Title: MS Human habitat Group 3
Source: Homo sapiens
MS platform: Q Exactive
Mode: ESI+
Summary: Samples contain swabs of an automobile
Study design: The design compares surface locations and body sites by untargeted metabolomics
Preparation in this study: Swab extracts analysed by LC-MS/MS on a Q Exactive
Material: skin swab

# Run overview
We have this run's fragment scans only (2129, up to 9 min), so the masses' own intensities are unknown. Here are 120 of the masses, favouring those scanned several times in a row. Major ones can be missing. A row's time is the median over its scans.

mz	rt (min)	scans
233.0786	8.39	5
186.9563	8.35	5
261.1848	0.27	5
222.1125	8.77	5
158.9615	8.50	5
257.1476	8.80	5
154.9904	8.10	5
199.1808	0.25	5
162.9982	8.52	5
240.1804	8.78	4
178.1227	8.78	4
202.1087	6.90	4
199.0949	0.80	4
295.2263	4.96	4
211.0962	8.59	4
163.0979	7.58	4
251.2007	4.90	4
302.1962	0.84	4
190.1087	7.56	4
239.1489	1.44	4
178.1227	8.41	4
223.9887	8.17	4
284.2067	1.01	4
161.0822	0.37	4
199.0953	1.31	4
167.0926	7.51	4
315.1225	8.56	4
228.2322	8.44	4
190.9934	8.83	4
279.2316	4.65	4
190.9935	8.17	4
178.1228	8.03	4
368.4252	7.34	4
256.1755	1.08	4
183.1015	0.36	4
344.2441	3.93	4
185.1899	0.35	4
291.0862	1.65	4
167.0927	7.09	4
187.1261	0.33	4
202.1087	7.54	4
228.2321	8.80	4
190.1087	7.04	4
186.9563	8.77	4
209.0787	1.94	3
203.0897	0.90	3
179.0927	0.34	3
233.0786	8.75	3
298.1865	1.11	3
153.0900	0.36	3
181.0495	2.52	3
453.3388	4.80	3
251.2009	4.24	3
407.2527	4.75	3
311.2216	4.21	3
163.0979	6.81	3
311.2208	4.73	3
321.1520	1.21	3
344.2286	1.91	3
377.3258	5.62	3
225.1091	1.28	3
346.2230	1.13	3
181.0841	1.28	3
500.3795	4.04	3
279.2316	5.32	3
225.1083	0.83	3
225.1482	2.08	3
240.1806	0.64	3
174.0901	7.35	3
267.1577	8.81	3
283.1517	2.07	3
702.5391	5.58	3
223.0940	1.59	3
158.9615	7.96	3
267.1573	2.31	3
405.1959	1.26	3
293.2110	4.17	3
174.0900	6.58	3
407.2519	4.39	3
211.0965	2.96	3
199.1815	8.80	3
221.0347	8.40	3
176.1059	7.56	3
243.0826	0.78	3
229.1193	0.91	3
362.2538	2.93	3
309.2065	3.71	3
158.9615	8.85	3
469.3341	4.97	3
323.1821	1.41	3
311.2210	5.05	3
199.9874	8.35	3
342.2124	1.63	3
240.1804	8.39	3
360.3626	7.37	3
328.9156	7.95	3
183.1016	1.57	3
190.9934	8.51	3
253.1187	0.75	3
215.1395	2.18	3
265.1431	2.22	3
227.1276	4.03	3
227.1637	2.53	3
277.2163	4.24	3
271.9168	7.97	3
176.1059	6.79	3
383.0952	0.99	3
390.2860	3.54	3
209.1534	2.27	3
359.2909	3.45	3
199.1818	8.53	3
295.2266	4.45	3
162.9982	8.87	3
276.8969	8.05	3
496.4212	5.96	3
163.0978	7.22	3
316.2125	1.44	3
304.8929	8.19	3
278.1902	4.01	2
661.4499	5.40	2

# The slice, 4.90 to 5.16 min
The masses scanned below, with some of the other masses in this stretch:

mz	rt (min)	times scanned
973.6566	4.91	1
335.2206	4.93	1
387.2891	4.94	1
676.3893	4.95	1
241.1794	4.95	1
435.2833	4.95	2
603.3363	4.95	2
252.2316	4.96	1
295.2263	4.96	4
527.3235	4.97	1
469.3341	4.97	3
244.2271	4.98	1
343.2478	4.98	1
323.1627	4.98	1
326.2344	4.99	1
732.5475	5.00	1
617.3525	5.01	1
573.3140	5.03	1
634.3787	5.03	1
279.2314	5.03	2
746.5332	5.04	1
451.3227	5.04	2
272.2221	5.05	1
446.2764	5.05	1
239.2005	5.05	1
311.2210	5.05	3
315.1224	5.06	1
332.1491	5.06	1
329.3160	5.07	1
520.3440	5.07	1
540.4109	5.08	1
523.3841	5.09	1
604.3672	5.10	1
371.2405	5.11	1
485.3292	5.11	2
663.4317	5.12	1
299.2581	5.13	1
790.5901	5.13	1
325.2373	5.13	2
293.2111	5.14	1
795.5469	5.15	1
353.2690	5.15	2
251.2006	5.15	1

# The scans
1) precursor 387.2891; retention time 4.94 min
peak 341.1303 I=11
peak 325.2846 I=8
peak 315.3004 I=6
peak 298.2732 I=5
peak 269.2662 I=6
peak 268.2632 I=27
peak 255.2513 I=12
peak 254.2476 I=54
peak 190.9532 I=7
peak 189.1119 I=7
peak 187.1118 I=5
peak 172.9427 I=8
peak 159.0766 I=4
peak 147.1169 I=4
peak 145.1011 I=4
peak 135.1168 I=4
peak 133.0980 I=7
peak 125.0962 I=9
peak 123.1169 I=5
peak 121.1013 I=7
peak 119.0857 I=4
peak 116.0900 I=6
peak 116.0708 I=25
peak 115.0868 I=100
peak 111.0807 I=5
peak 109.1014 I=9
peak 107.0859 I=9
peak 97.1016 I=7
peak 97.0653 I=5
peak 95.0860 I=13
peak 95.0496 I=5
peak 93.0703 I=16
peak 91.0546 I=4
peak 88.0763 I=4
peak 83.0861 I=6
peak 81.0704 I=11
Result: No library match. Formula: undetermined. Small ions: 121.1013 C9H13+, 116.0708 C5H10NO2+, 115.0868 C5H11N2O+, 111.0807 C7H11O+, 109.1014 C8H13+, 107.0859 C8H11+, 97.1016 C7H13+, 95.0860 C7H11+, 93.0703 C7H9+, 83.0861 C6H11+, 81.0704 C6H9+.

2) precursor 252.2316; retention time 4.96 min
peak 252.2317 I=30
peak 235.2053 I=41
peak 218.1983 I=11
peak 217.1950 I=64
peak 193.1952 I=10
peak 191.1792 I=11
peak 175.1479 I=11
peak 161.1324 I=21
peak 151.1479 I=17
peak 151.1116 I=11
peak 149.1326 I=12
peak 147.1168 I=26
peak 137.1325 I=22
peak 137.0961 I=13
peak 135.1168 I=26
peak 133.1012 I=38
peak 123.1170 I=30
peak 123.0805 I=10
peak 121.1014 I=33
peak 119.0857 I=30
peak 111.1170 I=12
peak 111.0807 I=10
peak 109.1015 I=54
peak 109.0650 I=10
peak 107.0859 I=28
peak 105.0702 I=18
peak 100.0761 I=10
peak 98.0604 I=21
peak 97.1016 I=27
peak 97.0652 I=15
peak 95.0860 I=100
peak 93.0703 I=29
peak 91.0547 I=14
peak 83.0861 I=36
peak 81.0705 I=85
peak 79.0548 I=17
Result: A weak lead: FA 16:2 amide, C16H29NO, [M+H]+. Estimated probability 0.53.
Peaks:
  79.0548 = C6H7+
  81.0705 = C6H9+
  83.0861 = C6H11+
  91.0547 = C7H7+
  93.0703 = C7H9+
  95.0860 = C7H11+
  97.0652 = C6H9O+
  97.1016 = C7H13+
  98.0604 = C5H8NO+
  100.0761 = C5H10NO+
  105.0702 = C8H9+
  107.0859 = C8H11+
  109.0650 = C7H9O+
  109.1015 = C8H13+
  111.0807 = C7H11O+
  111.1170 = C8H15+
  119.0857 = C9H11+
  121.1014 = C9H13+
  123.1170 = C9H15+
  135.1168 = C10H15+
  137.0961 = C9H13O+
  137.1325 = C10H17+
  149.1326 = C11H17+
  151.1116 = C10H15O+
  151.1479 = C11H19+
  175.1479 = C13H19+
  191.1792 = C14H23+ (loss of C2H7NO)
  193.1952 = C14H25+ (loss of C2H5NO)
  217.1950 = C16H25+ (loss of H2O + NH3)
  235.2053 = C16H27O+ (loss of NH3)
  252.2317 = precursor

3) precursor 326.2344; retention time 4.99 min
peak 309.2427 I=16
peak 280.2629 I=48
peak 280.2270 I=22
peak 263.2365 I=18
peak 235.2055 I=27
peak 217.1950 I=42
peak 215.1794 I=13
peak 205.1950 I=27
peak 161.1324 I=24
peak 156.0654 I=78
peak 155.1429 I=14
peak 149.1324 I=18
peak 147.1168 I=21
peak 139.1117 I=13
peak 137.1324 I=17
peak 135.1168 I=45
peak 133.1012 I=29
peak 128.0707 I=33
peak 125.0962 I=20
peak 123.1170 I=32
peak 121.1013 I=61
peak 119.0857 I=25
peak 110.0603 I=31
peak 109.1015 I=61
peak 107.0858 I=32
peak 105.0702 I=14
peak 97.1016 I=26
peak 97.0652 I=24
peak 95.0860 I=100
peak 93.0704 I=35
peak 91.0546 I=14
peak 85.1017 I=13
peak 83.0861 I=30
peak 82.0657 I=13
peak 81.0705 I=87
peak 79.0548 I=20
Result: A weak lead: FA 16:2;O amide of glycine, C18H31NO4, [M+H]+. Estimated probability 0.50.
Peaks:
  79.0548 = C6H7+
  81.0705 = C6H9+
  82.0657 = C5H8N+
  83.0861 = C6H11+
  85.1017 = C6H13+
  91.0546 = C7H7+
  93.0704 = C7H9+
  95.0860 = C7H11+
  97.0652 = C6H9O+
  97.1016 = C7H13+
  105.0702 = C8H9+
  107.0858 = C8H11+
  109.1015 = C8H13+
  110.0603 = C6H8NO+
  119.0857 = C9H11+
  121.1013 = C9H13+
  123.1170 = C9H15+
  125.0962 = C8H13O+
  128.0707 = C6H10NO2+
  135.1168 = C10H15+
  137.1324 = C10H17+
  139.1117 = C9H15O+
  147.1168 = C11H15+
  149.1324 = C11H17+
  155.1429 = C10H19O+
  156.0654 = C7H10NO3+
  161.1324 = C12H17+
  205.1950 = C15H25+
  215.1794 = C16H23+
  217.1950 = C16H25+
  235.2055 = C16H27O+ (loss of C2H5NO3)
  280.2270 = C17H30NO2+ (loss of CH2O2)

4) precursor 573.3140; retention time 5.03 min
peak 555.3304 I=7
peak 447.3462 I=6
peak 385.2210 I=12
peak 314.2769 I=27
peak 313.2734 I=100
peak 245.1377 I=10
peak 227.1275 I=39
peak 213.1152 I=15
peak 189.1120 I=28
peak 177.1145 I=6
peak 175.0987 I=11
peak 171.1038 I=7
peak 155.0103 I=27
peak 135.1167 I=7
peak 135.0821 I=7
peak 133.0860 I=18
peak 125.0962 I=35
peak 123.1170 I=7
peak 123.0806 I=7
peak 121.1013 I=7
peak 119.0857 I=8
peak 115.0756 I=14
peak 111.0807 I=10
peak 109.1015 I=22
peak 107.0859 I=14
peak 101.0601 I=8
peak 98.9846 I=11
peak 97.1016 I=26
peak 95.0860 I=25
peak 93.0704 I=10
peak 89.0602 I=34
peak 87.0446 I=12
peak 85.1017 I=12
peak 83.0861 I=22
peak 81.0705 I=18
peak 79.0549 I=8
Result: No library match. Formula: undetermined. Small ions: 135.1167 C10H15+, 123.1170 C9H15+, 121.1013 C9H13+, 119.0857 C9H11+, 115.0756 C6H11O2+, 111.0807 C7H11O+, 109.1015 C8H13+, 107.0859 C8H11+, 101.0601 C5H9O2+, 97.1016 C7H13+, 95.0860 C7H11+, 93.0704 C7H9+, 89.0602 C4H9O2+, 87.0446 C4H7O2+, 85.1017 C6H13+, 83.0861 C6H11+, 81.0705 C6H9+, 79.0549 C6H7+.

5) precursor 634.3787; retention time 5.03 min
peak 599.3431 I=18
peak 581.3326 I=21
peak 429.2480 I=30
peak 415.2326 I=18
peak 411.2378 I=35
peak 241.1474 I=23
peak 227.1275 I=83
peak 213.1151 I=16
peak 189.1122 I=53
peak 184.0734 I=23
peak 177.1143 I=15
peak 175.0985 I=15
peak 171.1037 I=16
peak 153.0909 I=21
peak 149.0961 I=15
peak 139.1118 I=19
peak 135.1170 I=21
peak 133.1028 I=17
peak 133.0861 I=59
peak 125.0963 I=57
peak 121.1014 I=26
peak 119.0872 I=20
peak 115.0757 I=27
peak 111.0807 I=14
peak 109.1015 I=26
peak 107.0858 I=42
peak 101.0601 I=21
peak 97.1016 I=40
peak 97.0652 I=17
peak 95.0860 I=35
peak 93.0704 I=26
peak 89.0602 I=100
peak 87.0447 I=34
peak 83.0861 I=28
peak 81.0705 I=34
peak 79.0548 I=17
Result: Ion formula probably C31H56NO12+. Estimated probability 0.86.
Peaks:
  79.0548 = C6H7+
  81.0705 = C6H9+
  83.0861 = C6H11+
  87.0447 = C4H7O2+
  89.0602 = C4H9O2+
  93.0704 = C7H9+
  95.0860 = C7H11+
  97.0652 = C6H9O+
  97.1016 = C7H13+
  101.0601 = C5H9O2+
  107.0858 = C8H11+
  109.1015 = C8H13+
  111.0807 = C7H11O+
  115.0757 = C6H11O2+
  121.1014 = C9H13+
  125.0963 = C8H13O+
  135.1170 = C10H15+
  139.1118 = C9H15O+
  149.0961 = C10H13O+
  153.0909 = C9H13O2+
  171.1037 = C12H13N+•
  177.1143 = C11H15NO+•
  189.1122 = C9H17O4+
  213.1151 = C14H15NO+•
  227.1275 = C12H19O4+
  241.1474 = C16H19NO+•
  411.2378 = C22H35O7+
  415.2326 = C21H35O8+
  429.2480 = C22H37O8+
  581.3326 = C31H49O10+ (loss of 2 H2O + NH3)
  599.3431 = C31H51O11+ (loss of H2O + NH3)

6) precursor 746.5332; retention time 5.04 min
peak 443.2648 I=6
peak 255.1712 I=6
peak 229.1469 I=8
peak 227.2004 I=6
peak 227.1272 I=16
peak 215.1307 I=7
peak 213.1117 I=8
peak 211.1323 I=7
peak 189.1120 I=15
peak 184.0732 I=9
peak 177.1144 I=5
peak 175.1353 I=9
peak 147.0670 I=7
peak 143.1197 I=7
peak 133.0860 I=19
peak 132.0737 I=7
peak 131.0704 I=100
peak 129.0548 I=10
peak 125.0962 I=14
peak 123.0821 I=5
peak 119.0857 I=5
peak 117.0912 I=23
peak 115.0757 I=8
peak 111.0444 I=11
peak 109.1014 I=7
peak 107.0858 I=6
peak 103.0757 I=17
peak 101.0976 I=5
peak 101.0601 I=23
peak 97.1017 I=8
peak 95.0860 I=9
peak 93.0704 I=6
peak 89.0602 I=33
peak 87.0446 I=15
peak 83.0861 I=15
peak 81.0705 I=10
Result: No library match. Formula candidates: C40H77NO9P+, score 0.68. The first would be C40H76NO9P as [M+H]+. If C40H77NO9P+: assigned product ions: 255.1712 C11H28O4P+, 227.2004 C14H27O2+, 227.1272 C12H19O4+, 213.1117 C11H17O4+, 211.1323 C12H19O3+, 189.1120 C9H17O4+, 184.0732 C5H15NO4P+, 131.0704 C6H11O3+, 129.0548 C6H9O3+, 125.0962 C8H13O+, 119.0857 C9H11+, 117.0912 C6H13O2+, 115.0757 C6H11O2+, 111.0444 C6H7O2+, 109.1014 C8H13+, 107.0858 C8H11+, 103.0757 C5H11O2+, 101.0601 C5H9O2+, 97.1017 C7H13+, 95.0860 C7H11+, 93.0704 C7H9+, 87.0446 C4H7O2+, 83.0861 C6H11+, 81.0705 C6H9+.

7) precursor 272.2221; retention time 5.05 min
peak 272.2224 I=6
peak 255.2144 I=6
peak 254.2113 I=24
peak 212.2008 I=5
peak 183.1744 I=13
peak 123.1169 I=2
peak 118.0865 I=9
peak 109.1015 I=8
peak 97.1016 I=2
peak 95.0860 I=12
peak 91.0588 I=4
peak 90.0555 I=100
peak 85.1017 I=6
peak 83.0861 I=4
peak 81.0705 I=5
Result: C15H30NO3+; most likely C15H29NO3 as [M+H]+. No structure assigned. Estimated probability 0.99.
Peaks:
  81.0705 = C6H9+
  83.0861 = C6H11+
  85.1017 = C6H13+
  90.0555 = C3H8NO2+
  95.0860 = C7H11+
  109.1015 = C8H13+
  118.0865 = C5H12NO2+
  183.1744 = C12H23O+ (loss of C3H7NO2)
  212.2008 = C13H26NO+ (loss of C2H4O2)
  254.2113 = C15H28NO2+ (loss of H2O)
  272.2224 = precursor
Ranked candidates for C15H29NO3 [M+H]+:
  2-(dodecanoylamino)propanoic acid, CCCCCCCCCCCC(=O)NC(C)C(=O)O 0.20
  3-(dodecanoylamino)propanoic acid, CCCCCCCCCCCC(=O)NCCC(=O)O 0.11
  N-Dodecanoyl-N-methylglycine, CCCCCCCCCCCC(=O)N(C)CC(=O)O 0.03
  something else 0.66

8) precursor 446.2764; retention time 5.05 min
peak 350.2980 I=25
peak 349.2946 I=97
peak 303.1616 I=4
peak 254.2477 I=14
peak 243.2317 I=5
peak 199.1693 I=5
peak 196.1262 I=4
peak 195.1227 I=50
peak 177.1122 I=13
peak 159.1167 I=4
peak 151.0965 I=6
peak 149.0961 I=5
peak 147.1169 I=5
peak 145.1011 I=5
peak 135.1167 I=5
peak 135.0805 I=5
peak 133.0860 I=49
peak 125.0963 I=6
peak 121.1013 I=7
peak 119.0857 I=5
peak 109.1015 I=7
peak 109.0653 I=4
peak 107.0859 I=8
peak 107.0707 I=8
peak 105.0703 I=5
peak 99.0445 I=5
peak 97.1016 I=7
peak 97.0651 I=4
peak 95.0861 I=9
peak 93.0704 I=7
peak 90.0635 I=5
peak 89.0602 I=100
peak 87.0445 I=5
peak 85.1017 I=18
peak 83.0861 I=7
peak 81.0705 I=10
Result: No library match. Formula: undetermined. Small ions: 125.0963 C8H13O+, 121.1013 C9H13+, 119.0857 C9H11+, 109.1015 C8H13+, 107.0859 C8H11+, 107.0707 C4H11O3+, 105.0703 C8H9+, 97.1016 C7H13+, 95.0861 C7H11+, 93.0704 C7H9+, 89.0602 C4H9O2+, 85.1017 C6H13+, 83.0861 C6H11+, 81.0705 C6H9+.

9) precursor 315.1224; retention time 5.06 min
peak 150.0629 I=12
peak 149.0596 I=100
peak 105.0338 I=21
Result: [M+H]+ of C18H18O5; best candidate, uncertain: Diethylene glycol dibenzoate, O=C(OCCOCCOC(=O)c1ccccc1)c1ccccc1. Estimated probability 0.54.
Peaks:
  105.0338 = C7H5O+
  149.0596 = C9H9O2+
Ranked candidates for C18H18O5 [M+H]+:
  Diethylene glycol dibenzoate, O=C(OCCOCCOC(=O)c1ccccc1)c1ccccc1 0.54
  something else 0.46

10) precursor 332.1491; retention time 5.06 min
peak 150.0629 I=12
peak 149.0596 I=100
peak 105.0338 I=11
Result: Comes out with scan 9, and together they fit one molecule, C18H18O5, as [M+H]+ there and [M+NH4]+ here. Diethylene glycol dibenzoate, O=C(OCCOCCOC(=O)c1ccccc1)c1ccccc1; C18H18O5, [M+NH4]+. No standard was run. Estimated probability 0.97.
Peaks:
  105.0338 = C7H5O+ benzoyl
  149.0596 = C9H9O2+
Ranked candidates for C18H18O5 [M+NH4]+:
  Diethylene glycol dibenzoate, O=C(OCCOCCOC(=O)c1ccccc1)c1ccccc1 0.97
  something else 0.03

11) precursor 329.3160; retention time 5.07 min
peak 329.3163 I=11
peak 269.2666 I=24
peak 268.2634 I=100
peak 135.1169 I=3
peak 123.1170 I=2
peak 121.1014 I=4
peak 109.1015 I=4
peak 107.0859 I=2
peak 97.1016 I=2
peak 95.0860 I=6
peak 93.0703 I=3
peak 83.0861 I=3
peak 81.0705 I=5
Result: Likely N,N-dimethyl-3-(tetradecanoylamino)propan-1-amine oxide, CCCCCCCCCCCCCC(=O)NCCC[N+](C)(C)[O-] or a close isomer (C19H40N2O2, [M+H]+). Estimated probability 0.71.
Peaks:
  81.0705 = C6H9+
  95.0860 = C7H11+
  109.1015 = C8H13+
  268.2634 = C17H34NO+ (loss of C2H7NO)
  329.3163 = precursor

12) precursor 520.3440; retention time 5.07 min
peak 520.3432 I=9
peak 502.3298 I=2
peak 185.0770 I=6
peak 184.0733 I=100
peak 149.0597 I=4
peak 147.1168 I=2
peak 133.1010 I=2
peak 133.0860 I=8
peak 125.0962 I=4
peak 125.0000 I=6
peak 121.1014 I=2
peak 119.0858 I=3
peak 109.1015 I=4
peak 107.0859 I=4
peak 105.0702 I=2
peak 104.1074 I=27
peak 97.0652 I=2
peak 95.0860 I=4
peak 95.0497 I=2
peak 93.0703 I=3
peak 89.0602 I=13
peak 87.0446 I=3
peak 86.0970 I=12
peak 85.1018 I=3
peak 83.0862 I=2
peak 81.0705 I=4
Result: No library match. Formula candidates: C33H46NO4+, score 0.56. If C33H46NO4+: fragment formulas: 125.0962 C8H13O+, 107.0859 C8H11+, 104.1074 C5H14NO+, 86.0970 C5H12N+.

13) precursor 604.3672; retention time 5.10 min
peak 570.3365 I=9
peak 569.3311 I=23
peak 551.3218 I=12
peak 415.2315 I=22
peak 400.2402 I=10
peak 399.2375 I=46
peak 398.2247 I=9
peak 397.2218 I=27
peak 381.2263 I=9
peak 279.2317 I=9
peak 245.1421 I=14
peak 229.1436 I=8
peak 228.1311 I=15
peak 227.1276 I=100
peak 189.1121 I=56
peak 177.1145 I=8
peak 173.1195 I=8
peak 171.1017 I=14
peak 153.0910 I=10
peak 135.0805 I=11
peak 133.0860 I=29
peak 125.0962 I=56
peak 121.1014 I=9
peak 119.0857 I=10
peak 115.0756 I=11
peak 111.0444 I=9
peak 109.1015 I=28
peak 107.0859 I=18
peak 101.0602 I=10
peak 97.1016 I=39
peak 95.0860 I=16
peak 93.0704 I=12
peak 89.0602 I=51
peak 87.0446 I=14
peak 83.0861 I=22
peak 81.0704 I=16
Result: Ion formula probably C30H54NO11+.
Peaks:
  81.0704 = C6H9+
  83.0861 = C6H11+
  87.0446 = C4H7O2+
  89.0602 = C4H9O2+
  93.0704 = C7H9+
  95.0860 = C7H11+
  97.1016 = C7H13+
  101.0602 = C5H9O2+
  107.0859 = C8H11+
  109.1015 = C8H13+
  111.0444 = C6H7O2+
  115.0756 = C6H11O2+
  119.0857 = C9H11+
  121.1014 = C9H13+
  125.0962 = C8H13O+
  135.0805 = C9H11O+
  153.0910 = C9H13O2+
  171.1017 = C9H15O3+
  189.1121 = C9H17O4+
  227.1276 = C12H19O4+
  229.1436 = C12H21O4+
  245.1421 = C15H19NO2+•
  279.2317 = C18H31O2+
  381.2263 = C21H33O6+
  397.2218 = C21H33O7+
  399.2375 = C21H35O7+
  415.2315 = C21H35O8+
  551.3218 = C30H47O9+ (loss of 2 H2O + NH3)
  569.3311 = C30H49O10+ (loss of H2O + NH3)

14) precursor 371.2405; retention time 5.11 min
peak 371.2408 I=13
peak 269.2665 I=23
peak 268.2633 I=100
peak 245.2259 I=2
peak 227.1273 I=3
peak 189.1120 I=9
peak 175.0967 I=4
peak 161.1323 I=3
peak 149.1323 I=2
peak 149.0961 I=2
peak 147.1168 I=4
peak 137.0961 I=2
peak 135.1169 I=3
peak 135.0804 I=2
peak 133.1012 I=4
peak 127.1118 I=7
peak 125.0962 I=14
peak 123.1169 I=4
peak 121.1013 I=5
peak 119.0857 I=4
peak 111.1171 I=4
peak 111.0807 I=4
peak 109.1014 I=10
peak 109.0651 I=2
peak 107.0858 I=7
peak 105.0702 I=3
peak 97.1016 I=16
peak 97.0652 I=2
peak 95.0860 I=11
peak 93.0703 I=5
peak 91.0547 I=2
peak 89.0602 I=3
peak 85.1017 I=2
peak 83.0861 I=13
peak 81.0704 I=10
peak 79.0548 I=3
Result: Ion formula probably C20H35O6+. This scan alone may not settle the call. Some main peaks are unassigned, so the spectrum may be mixed.

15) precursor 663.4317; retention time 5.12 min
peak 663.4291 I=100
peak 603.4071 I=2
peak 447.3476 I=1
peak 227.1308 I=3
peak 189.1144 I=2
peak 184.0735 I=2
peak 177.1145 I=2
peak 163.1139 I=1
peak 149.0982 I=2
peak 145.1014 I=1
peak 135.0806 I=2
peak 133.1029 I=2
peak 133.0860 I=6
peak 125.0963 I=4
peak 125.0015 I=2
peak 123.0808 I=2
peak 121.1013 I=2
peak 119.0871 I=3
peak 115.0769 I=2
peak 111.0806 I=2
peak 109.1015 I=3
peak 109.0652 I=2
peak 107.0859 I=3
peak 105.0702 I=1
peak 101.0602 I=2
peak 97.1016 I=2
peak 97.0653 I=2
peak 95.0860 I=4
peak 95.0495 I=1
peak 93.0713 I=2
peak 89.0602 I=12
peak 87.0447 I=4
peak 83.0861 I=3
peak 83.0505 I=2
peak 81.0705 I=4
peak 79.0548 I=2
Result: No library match. Formula: undetermined. Small ions: 145.1014 C11H13+, 125.0963 C8H13O+, 121.1013 C9H13+, 111.0806 C7H11O+, 109.1015 C8H13+, 109.0652 C7H9O+, 107.0859 C8H11+, 105.0702 C8H9+, 101.0602 C5H9O2+, 97.1016 C7H13+, 97.0653 C6H9O+, 95.0860 C7H11+, 95.0495 C6H7O+, 89.0602 C4H9O2+, 87.0447 C4H7O2+, 83.0861 C6H11+, 81.0705 C6H9+, 79.0548 C6H7+.

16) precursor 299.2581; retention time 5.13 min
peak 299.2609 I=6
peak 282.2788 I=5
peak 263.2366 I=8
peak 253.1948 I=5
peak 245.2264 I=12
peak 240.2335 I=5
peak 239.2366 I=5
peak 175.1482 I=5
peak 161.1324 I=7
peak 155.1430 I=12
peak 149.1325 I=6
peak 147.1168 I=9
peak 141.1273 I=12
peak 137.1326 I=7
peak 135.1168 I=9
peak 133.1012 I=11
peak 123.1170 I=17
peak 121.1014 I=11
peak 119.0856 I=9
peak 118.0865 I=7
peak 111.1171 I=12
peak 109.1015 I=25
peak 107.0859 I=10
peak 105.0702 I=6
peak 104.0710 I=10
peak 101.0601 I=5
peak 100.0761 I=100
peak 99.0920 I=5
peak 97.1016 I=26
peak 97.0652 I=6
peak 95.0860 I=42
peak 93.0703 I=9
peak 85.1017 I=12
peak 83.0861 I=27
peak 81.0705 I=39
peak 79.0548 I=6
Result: C18H35O3+; most likely C18H34O3 as [M+H]+. No structure assigned. Estimated probability 0.77.
Peaks:
  79.0548 = C6H7+
  81.0705 = C6H9+
  83.0861 = C6H11+
  85.1017 = C6H13+
  93.0703 = C7H9+
  95.0860 = C7H11+
  97.0652 = C6H9O+
  97.1016 = C7H13+
  101.0601 = C5H9O2+
  105.0702 = C8H9+
  107.0859 = C8H11+
  109.1015 = C8H13+
  111.1171 = C8H15+
  119.0856 = C9H11+
  121.1014 = C9H13+
  123.1170 = C9H15+
  135.1168 = C10H15+
  137.1326 = C10H17+
  141.1273 = C9H17O+
  147.1168 = C11H15+
  149.1325 = C11H17+
  155.1430 = C10H19O+
  161.1324 = C12H17+
  239.2366 = C16H31O+ (loss of C2H4O2)
  245.2264 = C18H29+ (loss of 3 H2O)
  263.2366 = C18H31O+ (loss of 2 H2O)
  299.2609 = precursor
Ranked candidates for C18H34O3 [M+H]+:
  FA 18:1+1O, CCCCCCCCC1OC1CCCCCCCC(=O)O 0.22
  something else 0.78

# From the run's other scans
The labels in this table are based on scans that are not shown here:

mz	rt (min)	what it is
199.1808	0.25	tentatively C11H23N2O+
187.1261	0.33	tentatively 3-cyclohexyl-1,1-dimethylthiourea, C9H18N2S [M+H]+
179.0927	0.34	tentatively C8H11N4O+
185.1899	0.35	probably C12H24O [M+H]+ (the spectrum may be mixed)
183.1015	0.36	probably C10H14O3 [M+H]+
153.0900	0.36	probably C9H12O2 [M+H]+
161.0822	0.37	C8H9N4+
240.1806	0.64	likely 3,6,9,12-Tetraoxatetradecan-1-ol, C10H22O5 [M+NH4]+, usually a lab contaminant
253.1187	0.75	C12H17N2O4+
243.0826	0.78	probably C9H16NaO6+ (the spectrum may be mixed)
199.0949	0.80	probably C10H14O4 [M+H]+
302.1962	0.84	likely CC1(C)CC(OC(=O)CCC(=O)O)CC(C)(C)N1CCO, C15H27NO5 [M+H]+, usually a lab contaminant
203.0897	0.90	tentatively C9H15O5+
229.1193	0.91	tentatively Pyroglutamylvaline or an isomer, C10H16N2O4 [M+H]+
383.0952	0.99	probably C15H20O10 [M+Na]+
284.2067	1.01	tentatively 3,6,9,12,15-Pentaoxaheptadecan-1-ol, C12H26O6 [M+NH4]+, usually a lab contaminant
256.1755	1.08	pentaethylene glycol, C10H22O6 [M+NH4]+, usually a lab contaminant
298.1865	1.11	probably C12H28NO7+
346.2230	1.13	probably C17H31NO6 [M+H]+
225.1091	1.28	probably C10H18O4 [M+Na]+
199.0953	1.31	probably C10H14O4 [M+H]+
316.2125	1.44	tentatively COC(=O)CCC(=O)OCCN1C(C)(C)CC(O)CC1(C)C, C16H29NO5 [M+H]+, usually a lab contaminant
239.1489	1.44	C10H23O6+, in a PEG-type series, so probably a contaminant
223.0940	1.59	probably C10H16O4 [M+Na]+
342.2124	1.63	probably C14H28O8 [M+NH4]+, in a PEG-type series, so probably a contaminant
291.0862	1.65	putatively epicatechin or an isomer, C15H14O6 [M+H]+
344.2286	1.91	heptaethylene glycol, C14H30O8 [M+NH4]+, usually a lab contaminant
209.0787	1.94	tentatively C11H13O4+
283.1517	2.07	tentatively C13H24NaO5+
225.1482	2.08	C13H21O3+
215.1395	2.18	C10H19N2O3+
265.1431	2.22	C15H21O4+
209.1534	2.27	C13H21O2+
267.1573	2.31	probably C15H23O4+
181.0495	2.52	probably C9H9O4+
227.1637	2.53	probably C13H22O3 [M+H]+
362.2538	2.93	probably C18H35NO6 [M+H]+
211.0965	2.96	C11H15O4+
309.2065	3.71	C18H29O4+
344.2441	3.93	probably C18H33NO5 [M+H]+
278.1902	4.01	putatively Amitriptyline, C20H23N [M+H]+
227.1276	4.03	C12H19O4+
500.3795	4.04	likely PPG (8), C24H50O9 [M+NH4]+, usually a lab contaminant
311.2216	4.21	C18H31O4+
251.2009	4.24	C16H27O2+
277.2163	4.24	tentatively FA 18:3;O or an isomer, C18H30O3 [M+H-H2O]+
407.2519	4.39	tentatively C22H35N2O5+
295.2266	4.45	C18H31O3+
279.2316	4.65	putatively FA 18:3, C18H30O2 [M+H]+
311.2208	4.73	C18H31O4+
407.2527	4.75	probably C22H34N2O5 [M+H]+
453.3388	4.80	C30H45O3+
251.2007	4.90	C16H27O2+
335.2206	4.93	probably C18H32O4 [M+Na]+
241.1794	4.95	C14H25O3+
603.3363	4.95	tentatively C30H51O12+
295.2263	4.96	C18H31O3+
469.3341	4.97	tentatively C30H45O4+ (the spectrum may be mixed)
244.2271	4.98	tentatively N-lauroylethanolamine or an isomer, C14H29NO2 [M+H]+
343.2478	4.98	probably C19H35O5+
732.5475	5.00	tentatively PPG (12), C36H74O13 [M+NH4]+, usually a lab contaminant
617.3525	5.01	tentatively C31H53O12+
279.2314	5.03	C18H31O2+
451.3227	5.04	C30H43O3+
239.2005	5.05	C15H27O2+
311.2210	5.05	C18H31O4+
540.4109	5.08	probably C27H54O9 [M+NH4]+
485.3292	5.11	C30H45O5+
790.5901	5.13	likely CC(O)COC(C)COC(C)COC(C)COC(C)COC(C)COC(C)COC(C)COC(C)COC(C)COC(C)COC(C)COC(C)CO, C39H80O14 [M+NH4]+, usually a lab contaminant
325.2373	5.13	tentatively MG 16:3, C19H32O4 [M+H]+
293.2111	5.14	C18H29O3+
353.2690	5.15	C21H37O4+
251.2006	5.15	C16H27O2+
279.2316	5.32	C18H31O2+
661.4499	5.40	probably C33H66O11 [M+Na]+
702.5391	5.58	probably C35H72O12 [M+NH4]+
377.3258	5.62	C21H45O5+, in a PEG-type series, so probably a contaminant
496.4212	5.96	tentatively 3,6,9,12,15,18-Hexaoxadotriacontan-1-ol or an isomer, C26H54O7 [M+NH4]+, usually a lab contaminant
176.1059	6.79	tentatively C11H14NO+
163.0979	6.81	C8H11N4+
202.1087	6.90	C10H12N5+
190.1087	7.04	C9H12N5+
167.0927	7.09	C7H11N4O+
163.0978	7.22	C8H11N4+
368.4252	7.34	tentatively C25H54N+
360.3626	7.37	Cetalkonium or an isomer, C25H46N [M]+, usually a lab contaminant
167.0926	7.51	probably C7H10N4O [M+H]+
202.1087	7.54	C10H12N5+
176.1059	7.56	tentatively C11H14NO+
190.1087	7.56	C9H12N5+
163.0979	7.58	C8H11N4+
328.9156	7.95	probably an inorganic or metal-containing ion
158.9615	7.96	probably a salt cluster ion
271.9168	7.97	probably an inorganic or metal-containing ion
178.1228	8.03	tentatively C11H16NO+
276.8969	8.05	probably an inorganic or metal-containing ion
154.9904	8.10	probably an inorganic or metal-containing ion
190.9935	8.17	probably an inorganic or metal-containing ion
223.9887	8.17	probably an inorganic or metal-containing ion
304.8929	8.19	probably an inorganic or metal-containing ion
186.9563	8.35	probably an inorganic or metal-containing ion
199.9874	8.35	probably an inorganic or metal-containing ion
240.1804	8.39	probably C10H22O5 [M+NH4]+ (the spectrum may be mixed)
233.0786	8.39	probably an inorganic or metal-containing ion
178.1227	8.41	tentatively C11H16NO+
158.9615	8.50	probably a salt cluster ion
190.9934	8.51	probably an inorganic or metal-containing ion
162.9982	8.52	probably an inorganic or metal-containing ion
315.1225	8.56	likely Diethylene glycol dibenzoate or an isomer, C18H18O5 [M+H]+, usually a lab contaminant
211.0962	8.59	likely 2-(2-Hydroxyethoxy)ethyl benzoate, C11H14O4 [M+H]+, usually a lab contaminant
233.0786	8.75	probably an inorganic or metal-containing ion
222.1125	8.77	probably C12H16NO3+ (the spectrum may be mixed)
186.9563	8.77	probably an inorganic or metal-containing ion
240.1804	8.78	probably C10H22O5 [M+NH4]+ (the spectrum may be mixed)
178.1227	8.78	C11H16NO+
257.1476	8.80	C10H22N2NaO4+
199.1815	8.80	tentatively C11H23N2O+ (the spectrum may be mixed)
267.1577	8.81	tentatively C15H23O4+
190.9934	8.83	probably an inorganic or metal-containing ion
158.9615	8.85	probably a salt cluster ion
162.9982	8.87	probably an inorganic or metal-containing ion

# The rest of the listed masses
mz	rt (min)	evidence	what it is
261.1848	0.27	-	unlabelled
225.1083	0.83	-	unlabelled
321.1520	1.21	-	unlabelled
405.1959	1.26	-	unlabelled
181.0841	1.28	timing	probably [M+H-H2O]+ of the molecule that gives 199.0953 (C10H14O4)
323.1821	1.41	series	probably an ethoxylated polymer, in a series 44.026 Da apart in neutral mass
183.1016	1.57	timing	probably [M+H-H2O]+ of the molecule that gives 223.0940 (C10H16O4)
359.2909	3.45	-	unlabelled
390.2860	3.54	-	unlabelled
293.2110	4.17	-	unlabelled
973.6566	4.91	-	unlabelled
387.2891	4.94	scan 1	unlabelled
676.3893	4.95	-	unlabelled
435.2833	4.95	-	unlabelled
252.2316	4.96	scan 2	tentatively FA 16:2 amide, C16H29NO [M+H]+
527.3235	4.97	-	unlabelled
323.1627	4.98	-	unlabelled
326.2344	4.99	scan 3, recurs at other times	tentatively FA 16:2;O amide of glycine, C18H31NO4 [M+H]+ (perhaps background, or a peak's tail)
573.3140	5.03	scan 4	unlabelled
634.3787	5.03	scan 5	tentatively C31H56NO12+
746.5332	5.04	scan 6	unlabelled
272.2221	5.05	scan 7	probably C15H29NO3 [M+H]+
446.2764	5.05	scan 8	unlabelled
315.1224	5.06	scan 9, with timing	probably [M+H]+ of the molecule that gives 332.1491 (Diethylene glycol dibenzoate), usually a lab contaminant
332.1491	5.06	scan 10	Diethylene glycol dibenzoate, C18H18O5 [M+NH4]+, usually a lab contaminant
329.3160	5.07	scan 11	likely N,N-dimethyl-3-(tetradecanoylamino)propan-1-amine oxide or an isomer, C19H40N2O2 [M+H]+, usually a lab contaminant
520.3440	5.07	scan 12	unlabelled
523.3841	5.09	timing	probably [M+H]+ of the molecule that gives 540.4109 (C27H54O9)
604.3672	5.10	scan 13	tentatively C30H54NO11+
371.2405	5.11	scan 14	tentatively C20H35O6+ (the spectrum may be mixed)
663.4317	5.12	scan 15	unlabelled
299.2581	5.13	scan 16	probably C18H34O3 [M+H]+
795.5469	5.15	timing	probably [M+Na]+ of the molecule that gives 790.5901 (C39H80O14), usually a lab contaminant
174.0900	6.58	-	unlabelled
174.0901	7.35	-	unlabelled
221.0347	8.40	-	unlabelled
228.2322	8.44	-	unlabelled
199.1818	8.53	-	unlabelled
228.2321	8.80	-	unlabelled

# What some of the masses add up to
- At 1.31 min, 2 masses probably come from one molecule, C10H14O4: 199.0953 [M+H]+ and 181.0841 [M+H-H2O]+.
- At 1.59 min, 2 masses probably come from one molecule, C10H16O4: 223.0940 [M+Na]+ and 183.1016 [M+H-H2O]+.
- At 5.06 min, 2 masses probably come from one molecule, Diethylene glycol dibenzoate (C18H18O5), usually a lab contaminant: 332.1491 [M+NH4]+ and 315.1224 [M+H]+.
- At 5.08 min, 2 masses probably come from one molecule, C27H54O9: 540.4109 [M+NH4]+ and 523.3841 [M+H]+.
- At 5.13 min, 2 masses probably come from one molecule, likely CC(O)COC(C)COC(C)COC(C)COC(C)COC(C)COC(C)COC(C)COC(C)COC(C)COC(C)COC(C)COC(C)CO (C39H80O14), usually a lab contaminant: 790.5901 [M+NH4]+ and 795.5469 [M+Na]+.